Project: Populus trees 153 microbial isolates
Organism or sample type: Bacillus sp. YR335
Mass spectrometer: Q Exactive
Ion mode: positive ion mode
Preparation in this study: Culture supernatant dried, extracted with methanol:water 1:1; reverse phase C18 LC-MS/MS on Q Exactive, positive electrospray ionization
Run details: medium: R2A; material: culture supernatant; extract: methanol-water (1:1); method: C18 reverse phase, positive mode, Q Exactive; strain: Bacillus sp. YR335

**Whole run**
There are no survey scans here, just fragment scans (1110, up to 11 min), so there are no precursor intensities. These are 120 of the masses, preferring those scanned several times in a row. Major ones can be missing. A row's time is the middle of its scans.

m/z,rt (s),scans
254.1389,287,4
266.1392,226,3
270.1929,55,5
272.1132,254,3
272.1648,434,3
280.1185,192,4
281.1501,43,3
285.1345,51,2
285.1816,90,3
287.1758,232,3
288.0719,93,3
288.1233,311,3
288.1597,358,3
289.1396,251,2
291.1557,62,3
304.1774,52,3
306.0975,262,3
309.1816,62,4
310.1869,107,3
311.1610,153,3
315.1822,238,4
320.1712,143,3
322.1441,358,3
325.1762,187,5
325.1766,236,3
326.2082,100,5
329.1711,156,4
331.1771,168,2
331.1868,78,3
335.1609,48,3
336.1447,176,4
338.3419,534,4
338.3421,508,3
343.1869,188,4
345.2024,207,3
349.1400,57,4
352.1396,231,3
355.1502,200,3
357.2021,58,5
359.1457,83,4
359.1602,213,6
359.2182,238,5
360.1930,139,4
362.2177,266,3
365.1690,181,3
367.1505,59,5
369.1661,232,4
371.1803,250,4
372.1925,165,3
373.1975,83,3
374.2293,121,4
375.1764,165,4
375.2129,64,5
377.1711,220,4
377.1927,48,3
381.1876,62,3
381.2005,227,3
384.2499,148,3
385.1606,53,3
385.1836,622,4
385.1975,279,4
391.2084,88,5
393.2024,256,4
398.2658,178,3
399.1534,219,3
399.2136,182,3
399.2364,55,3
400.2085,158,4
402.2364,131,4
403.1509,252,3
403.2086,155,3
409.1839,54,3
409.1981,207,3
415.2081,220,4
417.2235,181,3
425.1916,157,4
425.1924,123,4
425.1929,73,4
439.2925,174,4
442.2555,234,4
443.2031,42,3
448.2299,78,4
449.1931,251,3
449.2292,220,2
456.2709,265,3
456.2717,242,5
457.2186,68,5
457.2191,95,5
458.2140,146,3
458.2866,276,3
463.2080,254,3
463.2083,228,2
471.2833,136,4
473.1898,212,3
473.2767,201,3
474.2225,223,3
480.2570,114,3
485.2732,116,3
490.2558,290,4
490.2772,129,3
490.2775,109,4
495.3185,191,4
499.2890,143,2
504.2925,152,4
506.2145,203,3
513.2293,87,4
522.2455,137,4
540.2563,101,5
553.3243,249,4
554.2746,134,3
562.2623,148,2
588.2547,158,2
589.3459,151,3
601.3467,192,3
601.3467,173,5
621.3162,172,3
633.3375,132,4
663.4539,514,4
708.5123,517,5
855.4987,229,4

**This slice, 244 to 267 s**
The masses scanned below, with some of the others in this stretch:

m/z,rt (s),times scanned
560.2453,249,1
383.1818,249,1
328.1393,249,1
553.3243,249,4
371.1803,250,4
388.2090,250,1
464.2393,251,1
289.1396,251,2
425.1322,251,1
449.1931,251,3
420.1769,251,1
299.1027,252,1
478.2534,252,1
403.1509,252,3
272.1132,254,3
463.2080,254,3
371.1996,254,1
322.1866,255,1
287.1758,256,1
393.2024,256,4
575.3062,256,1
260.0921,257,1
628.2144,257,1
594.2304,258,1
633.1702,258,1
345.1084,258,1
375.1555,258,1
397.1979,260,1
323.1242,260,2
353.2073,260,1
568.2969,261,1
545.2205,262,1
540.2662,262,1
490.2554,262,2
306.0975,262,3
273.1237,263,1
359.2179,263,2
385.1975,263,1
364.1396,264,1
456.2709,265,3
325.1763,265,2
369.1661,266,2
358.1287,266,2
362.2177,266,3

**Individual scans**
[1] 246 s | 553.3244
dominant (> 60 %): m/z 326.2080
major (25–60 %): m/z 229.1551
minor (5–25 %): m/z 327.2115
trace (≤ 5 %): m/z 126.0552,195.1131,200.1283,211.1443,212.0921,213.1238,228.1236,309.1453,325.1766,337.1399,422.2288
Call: C27H45N4O8+; most likely C27H44N4O8 as [M+H]+. No structure assigned. Estimated probability 0.96. Likely class: Polypeptides.
Peak assignments: m/z 326.2080 C16H28N3O4+; m/z 229.1551 C11H21N2O3+

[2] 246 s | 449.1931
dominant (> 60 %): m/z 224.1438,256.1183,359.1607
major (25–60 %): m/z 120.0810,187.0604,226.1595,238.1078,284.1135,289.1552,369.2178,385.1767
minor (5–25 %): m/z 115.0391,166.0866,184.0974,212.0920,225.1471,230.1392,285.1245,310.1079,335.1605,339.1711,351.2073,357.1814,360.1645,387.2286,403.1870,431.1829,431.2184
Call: C22H29N2O8+; most likely C22H28N2O8 as [M+H]+. No structure assigned. This scan alone may not settle the call. Estimated probability 0.87.
Peak assignments: m/z 431.1829 C22H27N2O7+ (loss of H2O); m/z 403.1870 C21H27N2O6+ (loss of CH2O2); m/z 385.1767 C21H25N2O5+ (loss of CH2O2 + H2O); m/z 359.1607 C19H23N2O5+ (loss of C3H6O3); m/z 357.1814 C20H25N2O4+ (loss of C2H4O4); m/z 339.1711 C20H23N2O3+; m/z 335.1605 C17H23N2O5+; m/z 289.1552 C16H21N2O3+; m/z 285.1245 C16H17N2O3+; m/z 284.1135 C13H18NO6+; m/z 256.1183 C12H18NO5+; m/z 238.1078 C12H16NO4+; m/z 230.1392 C11H20NO4+; m/z 226.1595 C16H20N+; m/z 224.1438 C16H18N+; m/z 212.0920 C10H14NO4+; m/z 187.0604 C8H11O5+; m/z 184.0974 C9H14NO3+; m/z 166.0866 C9H12NO2+; m/z 115.0391 C5H7O3+

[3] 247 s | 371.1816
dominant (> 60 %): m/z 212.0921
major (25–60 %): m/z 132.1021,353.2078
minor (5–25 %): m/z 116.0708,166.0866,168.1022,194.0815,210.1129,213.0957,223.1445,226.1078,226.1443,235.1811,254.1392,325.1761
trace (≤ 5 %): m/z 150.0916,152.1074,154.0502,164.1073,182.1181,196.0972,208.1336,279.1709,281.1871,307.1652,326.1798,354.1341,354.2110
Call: C17H27N2O7+; most likely C17H26N2O7 as [M+H]+. No structure assigned. Estimated probability 0.99. Likely class: Carboxylic acids and derivatives.
Peak assignments: m/z 325.1761 C16H25N2O5+ (loss of CH2O2); m/z 307.1652 C16H23N2O4+ (loss of CH2O2 + H2O); m/z 279.1709 C15H23N2O3+ (loss of C2H4O4); m/z 254.1392 C13H20NO4+; m/z 235.1811 C14H23N2O+; m/z 226.1443 C12H20NO3+; m/z 226.1078 C11H16NO4+; m/z 223.1445 C12H19N2O2+; m/z 212.0921 C10H14NO4+; m/z 210.1129 C11H16NO3+; m/z 208.1336 C12H18NO2+; m/z 196.0972 C10H14NO3+; m/z 194.0815 C10H12NO3+; m/z 168.1022 C9H14NO2+; m/z 166.0866 C9H12NO2+; m/z 150.0916 C9H12NO+; m/z 132.1021 C6H14NO2+; m/z 116.0708 C5H10NO2+

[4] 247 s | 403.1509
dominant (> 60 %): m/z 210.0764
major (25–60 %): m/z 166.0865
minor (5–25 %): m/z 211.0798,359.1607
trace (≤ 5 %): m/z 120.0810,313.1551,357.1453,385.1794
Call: C20H23N2O7+; most likely C20H22N2O7 as [M+H]+. No structure assigned. Estimated probability 0.89. Likely class: Carboxylic acids and derivatives.
Peak assignments: m/z 359.1607 C19H23N2O5+ (loss of CO2); m/z 357.1453 C19H21N2O5+ (loss of CH2O2); m/z 210.0764 C10H12NO4+; m/z 166.0865 C9H12NO2+

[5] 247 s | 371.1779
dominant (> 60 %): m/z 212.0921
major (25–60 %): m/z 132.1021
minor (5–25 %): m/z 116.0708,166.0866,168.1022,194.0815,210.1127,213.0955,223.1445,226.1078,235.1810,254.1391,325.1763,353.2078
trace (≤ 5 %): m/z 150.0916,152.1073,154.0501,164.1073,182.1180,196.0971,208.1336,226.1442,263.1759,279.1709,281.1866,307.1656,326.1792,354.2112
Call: By mass alone: 166.0866 C9H12NO2+, 132.1021 C6H14NO2+, 116.0708 C5H10NO2+.

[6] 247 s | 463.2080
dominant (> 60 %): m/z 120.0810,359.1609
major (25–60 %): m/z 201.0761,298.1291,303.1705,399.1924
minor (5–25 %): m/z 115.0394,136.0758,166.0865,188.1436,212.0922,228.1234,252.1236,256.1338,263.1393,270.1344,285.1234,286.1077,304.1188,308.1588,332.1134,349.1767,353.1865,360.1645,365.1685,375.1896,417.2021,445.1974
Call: C23H31N2O8+; most likely C23H30N2O8 as [M+H]+. No structure assigned. Estimated probability 0.94.
Peak assignments: m/z 445.1974 C23H29N2O7+ (loss of H2O); m/z 417.2021 C22H29N2O6+ (loss of CH2O2); m/z 399.1924 C22H27N2O5+ (loss of CH2O2 + H2O); m/z 359.1609 C19H23N2O5+; m/z 353.1865 C21H25N2O3+; m/z 349.1767 C18H25N2O5+; m/z 332.1134 C17H18NO6+; m/z 304.1188 C16H18NO5+; m/z 303.1705 C17H23N2O3+; m/z 298.1291 C14H20NO6+; m/z 286.1077 C16H16NO4+; m/z 285.1234 C16H17N2O3+; m/z 270.1344 C13H20NO5+; m/z 263.1393 C14H19N2O3+; m/z 256.1338 C16H18NO2+; m/z 252.1236 C13H18NO4+; m/z 228.1234 C11H18NO4+; m/z 212.0922 C10H14NO4+; m/z 201.0761 C9H13O5+; m/z 188.1436 C13H18N+; m/z 166.0865 C9H12NO2+; m/z 136.0758 C8H10NO+; m/z 115.0394 C5H7O3+

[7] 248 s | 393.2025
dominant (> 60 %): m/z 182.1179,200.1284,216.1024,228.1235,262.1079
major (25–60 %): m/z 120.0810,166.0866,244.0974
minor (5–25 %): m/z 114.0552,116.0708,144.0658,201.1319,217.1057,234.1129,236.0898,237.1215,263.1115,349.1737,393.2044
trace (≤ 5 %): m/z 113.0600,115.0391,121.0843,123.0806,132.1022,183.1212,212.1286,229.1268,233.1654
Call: C20H29N2O6+; most likely C20H28N2O6 as [M+H]+. No structure assigned. Estimated probability 0.99. Likely class: Carboxylic acids and derivatives.
Peak assignments: m/z 393.2044 C20H29N2O6+ precursor; m/z 262.1079 C14H16NO4+; m/z 244.0974 C14H14NO3+; m/z 234.1129 C13H16NO3+; m/z 233.1654 C14H21N2O+; m/z 228.1235 C11H18NO4+; m/z 216.1024 C13H14NO2+; m/z 200.1284 C10H18NO3+; m/z 182.1179 C10H16NO2+; m/z 166.0866 C9H12NO2+; m/z 144.0658 C6H10NO3+; m/z 116.0708 C5H10NO2+; m/z 115.0391 C5H7O3+; m/z 114.0552 C5H8NO2+

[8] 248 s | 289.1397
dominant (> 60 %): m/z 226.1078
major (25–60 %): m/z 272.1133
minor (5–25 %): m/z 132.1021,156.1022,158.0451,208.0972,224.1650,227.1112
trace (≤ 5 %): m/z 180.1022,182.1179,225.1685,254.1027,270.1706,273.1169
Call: Ion formula C12H21N2O6+; adduct and structure open. Estimated probability 1.00. Likely class: Carboxylic acids and derivatives.
Peak assignments: m/z 272.1133 C12H18NO6+ (loss of NH3); m/z 226.1078 C11H16NO4+ (loss of CH5NO2); m/z 208.0972 C11H14NO3+; m/z 180.1022 C10H14NO2+; m/z 158.0451 C6H8NO4+; m/z 156.1022 C8H14NO2+; m/z 132.1021 C6H14NO2+

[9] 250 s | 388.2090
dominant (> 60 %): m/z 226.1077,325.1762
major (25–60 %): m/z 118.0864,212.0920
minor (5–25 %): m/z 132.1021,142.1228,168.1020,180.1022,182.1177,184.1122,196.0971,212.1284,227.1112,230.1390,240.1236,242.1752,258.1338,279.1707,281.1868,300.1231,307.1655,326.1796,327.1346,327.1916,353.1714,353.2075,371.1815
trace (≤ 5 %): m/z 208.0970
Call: C17H30N3O7+; most likely C17H26N2O7 as [M+NH4]+. No structure assigned. Estimated probability 0.90. Likely class: Carboxylic acids and derivatives.
Peak assignments: m/z 371.1815 C17H27N2O7+ (loss of NH3); m/z 353.1714 C17H25N2O6+ (loss of H2O + NH3); m/z 327.1916 C16H27N2O5+ (loss of CH3NO2); m/z 325.1762 C16H25N2O5+ (loss of CH5NO2); m/z 307.1655 C16H23N2O4+; m/z 281.1868 C15H25N2O3+; m/z 279.1707 C15H23N2O3+; m/z 258.1338 C12H20NO5+; m/z 242.1752 C13H24NO3+; m/z 240.1236 C12H18NO4+; m/z 230.1390 C11H20NO4+; m/z 226.1077 C11H16NO4+; m/z 212.1284 C11H18NO3+; m/z 212.0920 C10H14NO4+; m/z 208.0970 C11H14NO3+; m/z 196.0971 C10H14NO3+; m/z 184.1122 C13H14N+; m/z 182.1177 C10H16NO2+; m/z 180.1022 C10H14NO2+; m/z 168.1020 C9H14NO2+; m/z 142.1228 C8H16NO+; m/z 132.1021 C6H14NO2+; m/z 118.0864 C5H12NO2+

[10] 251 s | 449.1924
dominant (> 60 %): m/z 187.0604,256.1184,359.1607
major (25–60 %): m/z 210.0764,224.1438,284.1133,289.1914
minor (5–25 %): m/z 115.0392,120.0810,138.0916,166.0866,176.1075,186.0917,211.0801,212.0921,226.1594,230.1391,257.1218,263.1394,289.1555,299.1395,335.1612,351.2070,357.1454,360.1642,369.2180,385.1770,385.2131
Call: C22H29N2O8+; most likely C22H28N2O8 as [M+H]+. No structure assigned. This scan alone may not settle the call. Estimated probability 0.90.
Peak assignments: m/z 385.1770 C21H25N2O5+ (loss of CH2O2 + H2O); m/z 359.1607 C19H23N2O5+ (loss of C3H6O3); m/z 357.1454 C19H21N2O5+ (loss of C3H8O3); m/z 335.1612 C17H23N2O5+; m/z 299.1395 C17H19N2O3+; m/z 289.1914 C17H25N2O2+; m/z 289.1555 C16H21N2O3+; m/z 284.1133 C13H18NO6+; m/z 263.1394 C14H19N2O3+; m/z 256.1184 C12H18NO5+; m/z 230.1391 C11H20NO4+; m/z 226.1594 C16H20N+; m/z 224.1438 C16H18N+; m/z 212.0921 C10H14NO4+; m/z 210.0764 C10H12NO4+; m/z 187.0604 C8H11O5+; m/z 186.0917 C12H12NO+; m/z 176.1075 C11H14NO+; m/z 166.0866 C9H12NO2+; m/z 138.0916 C8H12NO+; m/z 115.0392 C5H7O3+

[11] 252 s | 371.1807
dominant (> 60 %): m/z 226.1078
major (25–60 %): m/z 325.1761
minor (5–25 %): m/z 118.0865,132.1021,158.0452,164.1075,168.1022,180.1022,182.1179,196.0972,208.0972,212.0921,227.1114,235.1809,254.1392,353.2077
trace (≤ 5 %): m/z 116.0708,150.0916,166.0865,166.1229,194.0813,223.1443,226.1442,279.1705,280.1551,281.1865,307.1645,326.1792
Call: C17H27N2O7+; most likely C17H26N2O7 as [M+H]+. No structure assigned. Estimated probability 0.96. Likely class: Carboxylic acids and derivatives.
Peak assignments: m/z 325.1761 C16H25N2O5+ (loss of CH2O2); m/z 254.1392 C13H20NO4+; m/z 235.1809 C14H23N2O+; m/z 226.1078 C11H16NO4+; m/z 223.1443 C12H19N2O2+; m/z 212.0921 C10H14NO4+; m/z 208.0972 C11H14NO3+; m/z 196.0972 C10H14NO3+; m/z 182.1179 C10H16NO2+; m/z 180.1022 C10H14NO2+; m/z 168.1022 C9H14NO2+; m/z 164.1075 C10H14NO+; m/z 158.0452 C6H8NO4+; m/z 132.1021 C6H14NO2+; m/z 118.0865 C5H12NO2+; m/z 116.0708 C5H10NO2+

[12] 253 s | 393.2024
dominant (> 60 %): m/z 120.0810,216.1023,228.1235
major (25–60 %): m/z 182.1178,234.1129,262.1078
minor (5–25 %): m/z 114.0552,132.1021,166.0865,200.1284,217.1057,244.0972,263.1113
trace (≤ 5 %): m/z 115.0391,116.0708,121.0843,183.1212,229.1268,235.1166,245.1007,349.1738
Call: C20H29N2O6+; most likely C20H28N2O6 as [M+H]+. No structure assigned. Estimated probability 0.99. Likely class: Carboxylic acids and derivatives.
Peak assignments: m/z 262.1078 C14H16NO4+; m/z 244.0972 C14H14NO3+; m/z 234.1129 C13H16NO3+; m/z 228.1235 C11H18NO4+; m/z 216.1023 C13H14NO2+; m/z 200.1284 C10H18NO3+; m/z 182.1178 C10H16NO2+; m/z 166.0865 C9H12NO2+; m/z 132.1021 C6H14NO2+; m/z 116.0708 C5H10NO2+; m/z 114.0552 C5H8NO2+

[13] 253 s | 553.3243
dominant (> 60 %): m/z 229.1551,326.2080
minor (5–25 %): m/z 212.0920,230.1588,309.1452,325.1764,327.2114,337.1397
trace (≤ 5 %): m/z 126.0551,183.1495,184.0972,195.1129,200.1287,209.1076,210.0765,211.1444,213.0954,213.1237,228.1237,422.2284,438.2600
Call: C27H45N4O8+; most likely C27H44N4O8 as [M+H]+. No structure assigned. Estimated probability 0.96. Likely class: Polypeptides.
Peak assignments: m/z 337.1397 C16H21N2O6+; m/z 326.2080 C16H28N3O4+; m/z 325.1764 C16H25N2O5+; m/z 309.1452 C15H21N2O5+; m/z 229.1551 C11H21N2O3+; m/z 213.1237 C10H17N2O3+; m/z 212.0920 C10H14NO4+

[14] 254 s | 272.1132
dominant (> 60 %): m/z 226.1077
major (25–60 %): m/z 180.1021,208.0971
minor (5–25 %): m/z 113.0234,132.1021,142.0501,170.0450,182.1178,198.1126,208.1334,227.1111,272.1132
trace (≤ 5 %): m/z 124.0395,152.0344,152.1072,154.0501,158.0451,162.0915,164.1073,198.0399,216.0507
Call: Ion formula C12H18NO6+; adduct and structure open. Estimated probability 1.00. Likely class: Carboxylic acids and derivatives.
Peak assignments: m/z 272.1132 C12H18NO6+ precursor; m/z 226.1077 C11H16NO4+ (loss of CH2O2); m/z 208.0971 C11H14NO3+ (loss of CH2O2 + H2O); m/z 198.1126 C10H16NO3+ (loss of C2H2O3); m/z 182.1178 C10H16NO2+ (loss of C2H2O4); m/z 180.1021 C10H14NO2+ (loss of C2H4O4); m/z 170.0450 C7H8NO4+; m/z 142.0501 C6H8NO3+; m/z 132.1021 C6H14NO2+; m/z 113.0234 C5H5O3+

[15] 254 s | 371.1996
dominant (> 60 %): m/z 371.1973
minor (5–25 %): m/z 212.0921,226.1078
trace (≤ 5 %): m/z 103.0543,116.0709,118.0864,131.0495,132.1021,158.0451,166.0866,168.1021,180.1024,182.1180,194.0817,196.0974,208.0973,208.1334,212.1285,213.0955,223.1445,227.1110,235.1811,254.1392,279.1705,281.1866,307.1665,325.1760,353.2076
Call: By mass alone: 166.0866 C9H12NO2+, 158.0451 C6H8NO4+, 132.1021 C6H14NO2+, 118.0864 C5H12NO2+, 116.0709 C5H10NO2+.

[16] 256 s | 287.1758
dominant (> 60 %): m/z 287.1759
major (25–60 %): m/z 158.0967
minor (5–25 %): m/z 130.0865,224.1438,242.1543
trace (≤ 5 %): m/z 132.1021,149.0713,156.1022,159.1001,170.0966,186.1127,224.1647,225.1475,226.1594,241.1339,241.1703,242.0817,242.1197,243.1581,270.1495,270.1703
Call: Ion formula C17H23N2O2+; adduct and structure open. Estimated probability 0.99. Likely class: Carboxylic acids and derivatives.
Peak assignments: m/z 287.1759 C17H23N2O2+ precursor; m/z 270.1495 C17H20NO2+ (loss of NH3); m/z 242.1543 C16H20NO+ (loss of CH3NO); m/z 241.1703 C16H21N2+ (loss of CH2O2); m/z 241.1339 C15H17N2O+ (loss of C2H6O); m/z 226.1594 C16H20N+ (loss of CH3NO2); m/z 224.1438 C16H18N+ (loss of CH5NO2); m/z 158.0967 C11H12N+; m/z 156.1022 C8H14NO2+; m/z 130.0865 C6H12NO2+

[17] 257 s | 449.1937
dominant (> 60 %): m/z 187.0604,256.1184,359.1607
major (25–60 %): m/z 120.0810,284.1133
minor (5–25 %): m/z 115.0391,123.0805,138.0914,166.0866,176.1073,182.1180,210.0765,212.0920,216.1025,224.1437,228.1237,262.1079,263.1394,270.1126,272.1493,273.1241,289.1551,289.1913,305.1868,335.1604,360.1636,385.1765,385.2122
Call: C22H29N2O8+; most likely C22H28N2O8 as [M+H]+. No structure assigned. Estimated probability 0.94. Likely class: Carboxylic acids and derivatives.
Peak assignments: m/z 385.1765 C21H25N2O5+ (loss of CH2O2 + H2O); m/z 359.1607 C19H23N2O5+ (loss of C3H6O3); m/z 335.1604 C17H23N2O5+; m/z 305.1868 C17H25N2O3+; m/z 289.1913 C17H25N2O2+; m/z 289.1551 C16H21N2O3+; m/z 284.1133 C13H18NO6+; m/z 273.1241 C15H17N2O3+; m/z 272.1493 C13H22NO5+; m/z 270.1126 C16H16NO3+; m/z 263.1394 C14H19N2O3+; m/z 262.1079 C14H16NO4+; m/z 256.1184 C12H18NO5+; m/z 228.1237 C11H18NO4+; m/z 224.1437 C16H18N+; m/z 216.1025 C13H14NO2+; m/z 212.0920 C10H14NO4+; m/z 210.0765 C10H12NO4+; m/z 187.0604 C8H11O5+; m/z 182.1180 C10H16NO2+; m/z 176.1073 C11H14NO+; m/z 166.0866 C9H12NO2+; m/z 138.0914 C8H12NO+; m/z 123.0805 C8H11O+; m/z 115.0391 C5H7O3+

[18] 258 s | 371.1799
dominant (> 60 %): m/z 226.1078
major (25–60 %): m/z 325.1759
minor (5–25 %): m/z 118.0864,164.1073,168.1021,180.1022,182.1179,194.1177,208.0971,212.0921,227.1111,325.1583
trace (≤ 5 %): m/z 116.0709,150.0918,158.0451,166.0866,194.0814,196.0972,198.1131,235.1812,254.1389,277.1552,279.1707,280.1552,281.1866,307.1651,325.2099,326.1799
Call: C17H27N2O7+; most likely C17H26N2O7 as [M+H]+. No structure assigned. Estimated probability 0.97. Likely class: Carboxylic acids and derivatives.
Peak assignments: m/z 325.1759 C16H25N2O5+ (loss of CH2O2); m/z 281.1866 C15H25N2O3+ (loss of C2H2O4); m/z 280.1552 C15H22NO4+ (loss of C2H5NO3); m/z 279.1707 C15H23N2O3+ (loss of C2H4O4); m/z 226.1078 C11H16NO4+; m/z 212.0921 C10H14NO4+; m/z 208.0971 C11H14NO3+; m/z 196.0972 C10H14NO3+; m/z 194.1177 C11H16NO2+; m/z 182.1179 C10H16NO2+; m/z 180.1022 C10H14NO2+; m/z 168.1021 C9H14NO2+; m/z 164.1073 C10H14NO+; m/z 118.0864 C5H12NO2+

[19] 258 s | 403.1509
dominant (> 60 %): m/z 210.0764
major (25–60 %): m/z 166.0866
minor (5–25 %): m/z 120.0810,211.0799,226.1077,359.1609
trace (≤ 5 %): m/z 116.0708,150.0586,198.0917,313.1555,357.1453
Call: C20H23N2O7+; most likely C20H22N2O7 as [M+H]+. No structure assigned. Estimated probability 0.87. Likely class: Carboxylic acids and derivatives.
Peak assignments: m/z 359.1609 C19H23N2O5+ (loss of CO2); m/z 357.1453 C19H21N2O5+ (loss of CH2O2); m/z 226.1077 C11H16NO4+; m/z 210.0764 C10H12NO4+; m/z 166.0866 C9H12NO2+

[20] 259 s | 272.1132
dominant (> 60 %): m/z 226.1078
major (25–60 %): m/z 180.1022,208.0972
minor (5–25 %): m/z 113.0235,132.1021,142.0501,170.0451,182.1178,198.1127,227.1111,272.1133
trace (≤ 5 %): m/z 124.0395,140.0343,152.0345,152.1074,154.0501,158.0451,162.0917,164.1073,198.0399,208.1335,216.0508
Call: Ion formula C12H18NO6+; adduct and structure open. Estimated probability 1.00. Likely class: Carboxylic acids and derivatives.
Peak assignments: m/z 272.1133 C12H18NO6+ precursor; m/z 226.1078 C11H16NO4+ (loss of CH2O2); m/z 208.0972 C11H14NO3+ (loss of CH2O2 + H2O); m/z 198.1127 C10H16NO3+ (loss of C2H2O3); m/z 182.1178 C10H16NO2+ (loss of C2H2O4); m/z 180.1022 C10H14NO2+ (loss of C2H4O4); m/z 170.0451 C7H8NO4+; m/z 164.1073 C10H14NO+; m/z 158.0451 C6H8NO4+; m/z 142.0501 C6H8NO3+; m/z 132.1021 C6H14NO2+; m/z 113.0235 C5H5O3+

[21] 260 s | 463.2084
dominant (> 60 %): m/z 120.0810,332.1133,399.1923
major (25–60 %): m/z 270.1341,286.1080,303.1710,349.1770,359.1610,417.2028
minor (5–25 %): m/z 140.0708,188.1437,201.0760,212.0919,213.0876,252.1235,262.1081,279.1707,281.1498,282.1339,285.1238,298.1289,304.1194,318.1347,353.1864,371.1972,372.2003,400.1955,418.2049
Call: C23H31N2O8+; most likely C23H30N2O8 as [M+H]+. No structure assigned. Estimated probability 0.95. Likely class: Carboxylic acids and derivatives.
Peak assignments: m/z 417.2028 C22H29N2O6+ (loss of CH2O2); m/z 399.1923 C22H27N2O5+ (loss of CH2O2 + H2O); m/z 371.1972 C21H27N2O4+ (loss of C2H4O4); m/z 359.1610 C19H23N2O5+; m/z 353.1864 C21H25N2O3+; m/z 349.1770 C18H25N2O5+; m/z 332.1133 C17H18NO6+; m/z 318.1347 C17H20NO5+; m/z 304.1194 C16H18NO5+; m/z 303.1710 C17H23N2O3+; m/z 298.1289 C14H20NO6+; m/z 286.1080 C16H16NO4+; m/z 285.1238 C16H17N2O3+; m/z 282.1339 C14H20NO5+; m/z 281.1498 C14H21N2O4+; m/z 279.1707 C15H23N2O3+; m/z 270.1341 C13H20NO5+; m/z 262.1081 C14H16NO4+; m/z 252.1235 C13H18NO4+; m/z 213.0876 C9H13N2O4+; m/z 212.0919 C10H14NO4+; m/z 201.0760 C9H13O5+; m/z 188.1437 C13H18N+; m/z 140.0708 C7H10NO2+

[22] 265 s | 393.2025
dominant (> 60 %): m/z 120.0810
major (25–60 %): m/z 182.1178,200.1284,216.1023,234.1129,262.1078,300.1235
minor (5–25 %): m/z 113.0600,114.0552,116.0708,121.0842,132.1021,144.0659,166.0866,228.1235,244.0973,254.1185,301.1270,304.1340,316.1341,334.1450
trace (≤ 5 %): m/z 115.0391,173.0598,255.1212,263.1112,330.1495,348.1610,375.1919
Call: C20H29N2O6+; most likely C20H28N2O6 as [M+H]+. No structure assigned. Estimated probability 0.94. Likely class: Carboxylic acids and derivatives.
Peak assignments: m/z 304.1340 C20H18NO2+; m/z 300.1235 C17H18NO4+; m/z 262.1078 C14H16NO4+; m/z 244.0973 C14H14NO3+; m/z 234.1129 C13H16NO3+; m/z 228.1235 C11H18NO4+; m/z 216.1023 C13H14NO2+; m/z 200.1284 C10H18NO3+; m/z 182.1178 C10H16NO2+; m/z 166.0866 C9H12NO2+; m/z 144.0659 C6H10NO3+; m/z 132.1021 C6H14NO2+; m/z 116.0708 C5H10NO2+; m/z 114.0552 C5H8NO2+; m/z 113.0600 C6H9O2+

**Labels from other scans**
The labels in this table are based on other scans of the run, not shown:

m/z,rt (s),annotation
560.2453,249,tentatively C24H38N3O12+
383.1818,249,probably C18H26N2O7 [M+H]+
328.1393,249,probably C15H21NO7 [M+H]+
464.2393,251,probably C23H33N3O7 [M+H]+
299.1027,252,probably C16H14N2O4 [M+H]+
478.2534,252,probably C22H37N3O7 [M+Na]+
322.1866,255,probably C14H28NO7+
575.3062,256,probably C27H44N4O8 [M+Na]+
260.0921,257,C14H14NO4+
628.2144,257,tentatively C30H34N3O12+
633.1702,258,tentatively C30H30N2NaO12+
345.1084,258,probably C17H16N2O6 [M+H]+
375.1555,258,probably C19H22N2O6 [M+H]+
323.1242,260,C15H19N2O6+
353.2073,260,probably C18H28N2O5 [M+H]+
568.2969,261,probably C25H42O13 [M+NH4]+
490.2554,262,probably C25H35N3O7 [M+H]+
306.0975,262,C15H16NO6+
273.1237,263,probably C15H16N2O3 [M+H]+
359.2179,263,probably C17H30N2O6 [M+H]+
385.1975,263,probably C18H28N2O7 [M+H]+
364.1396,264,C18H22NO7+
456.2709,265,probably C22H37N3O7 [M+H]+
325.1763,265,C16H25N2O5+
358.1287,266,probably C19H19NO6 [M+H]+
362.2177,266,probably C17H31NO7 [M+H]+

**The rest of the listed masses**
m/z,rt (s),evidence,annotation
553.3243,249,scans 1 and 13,probably C27H44N4O8 [M+H]+
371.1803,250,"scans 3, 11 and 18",probably C17H26N2O7 [M+H]+
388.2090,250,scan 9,probably C17H26N2O7 [M+NH4]+
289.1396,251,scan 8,C12H21N2O6+
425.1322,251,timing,probably [M+Na]+ of the molecule that gives 403.1509 (C20H22N2O7)
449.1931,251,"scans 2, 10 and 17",probably C22H28N2O8 [M+H]+
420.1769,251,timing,probably [M+NH4]+ of the molecule that gives 403.1509 (C20H22N2O7)
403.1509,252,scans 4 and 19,probably C20H22N2O7 [M+H]+
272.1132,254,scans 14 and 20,C12H18NO6+
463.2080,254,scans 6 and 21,probably C23H30N2O8 [M+H]+
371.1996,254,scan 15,unlabelled
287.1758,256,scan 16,C17H23N2O2+
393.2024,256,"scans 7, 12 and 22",probably C20H28N2O6 [M+H]+
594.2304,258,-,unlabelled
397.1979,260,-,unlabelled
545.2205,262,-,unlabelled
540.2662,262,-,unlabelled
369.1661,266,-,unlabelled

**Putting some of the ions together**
- At 252 s, 3 masses probably come from one molecule, C20H22N2O7: 403.1509 [M+H]+, 425.1322 [M+Na]+ and 420.1769 [M+NH4]+.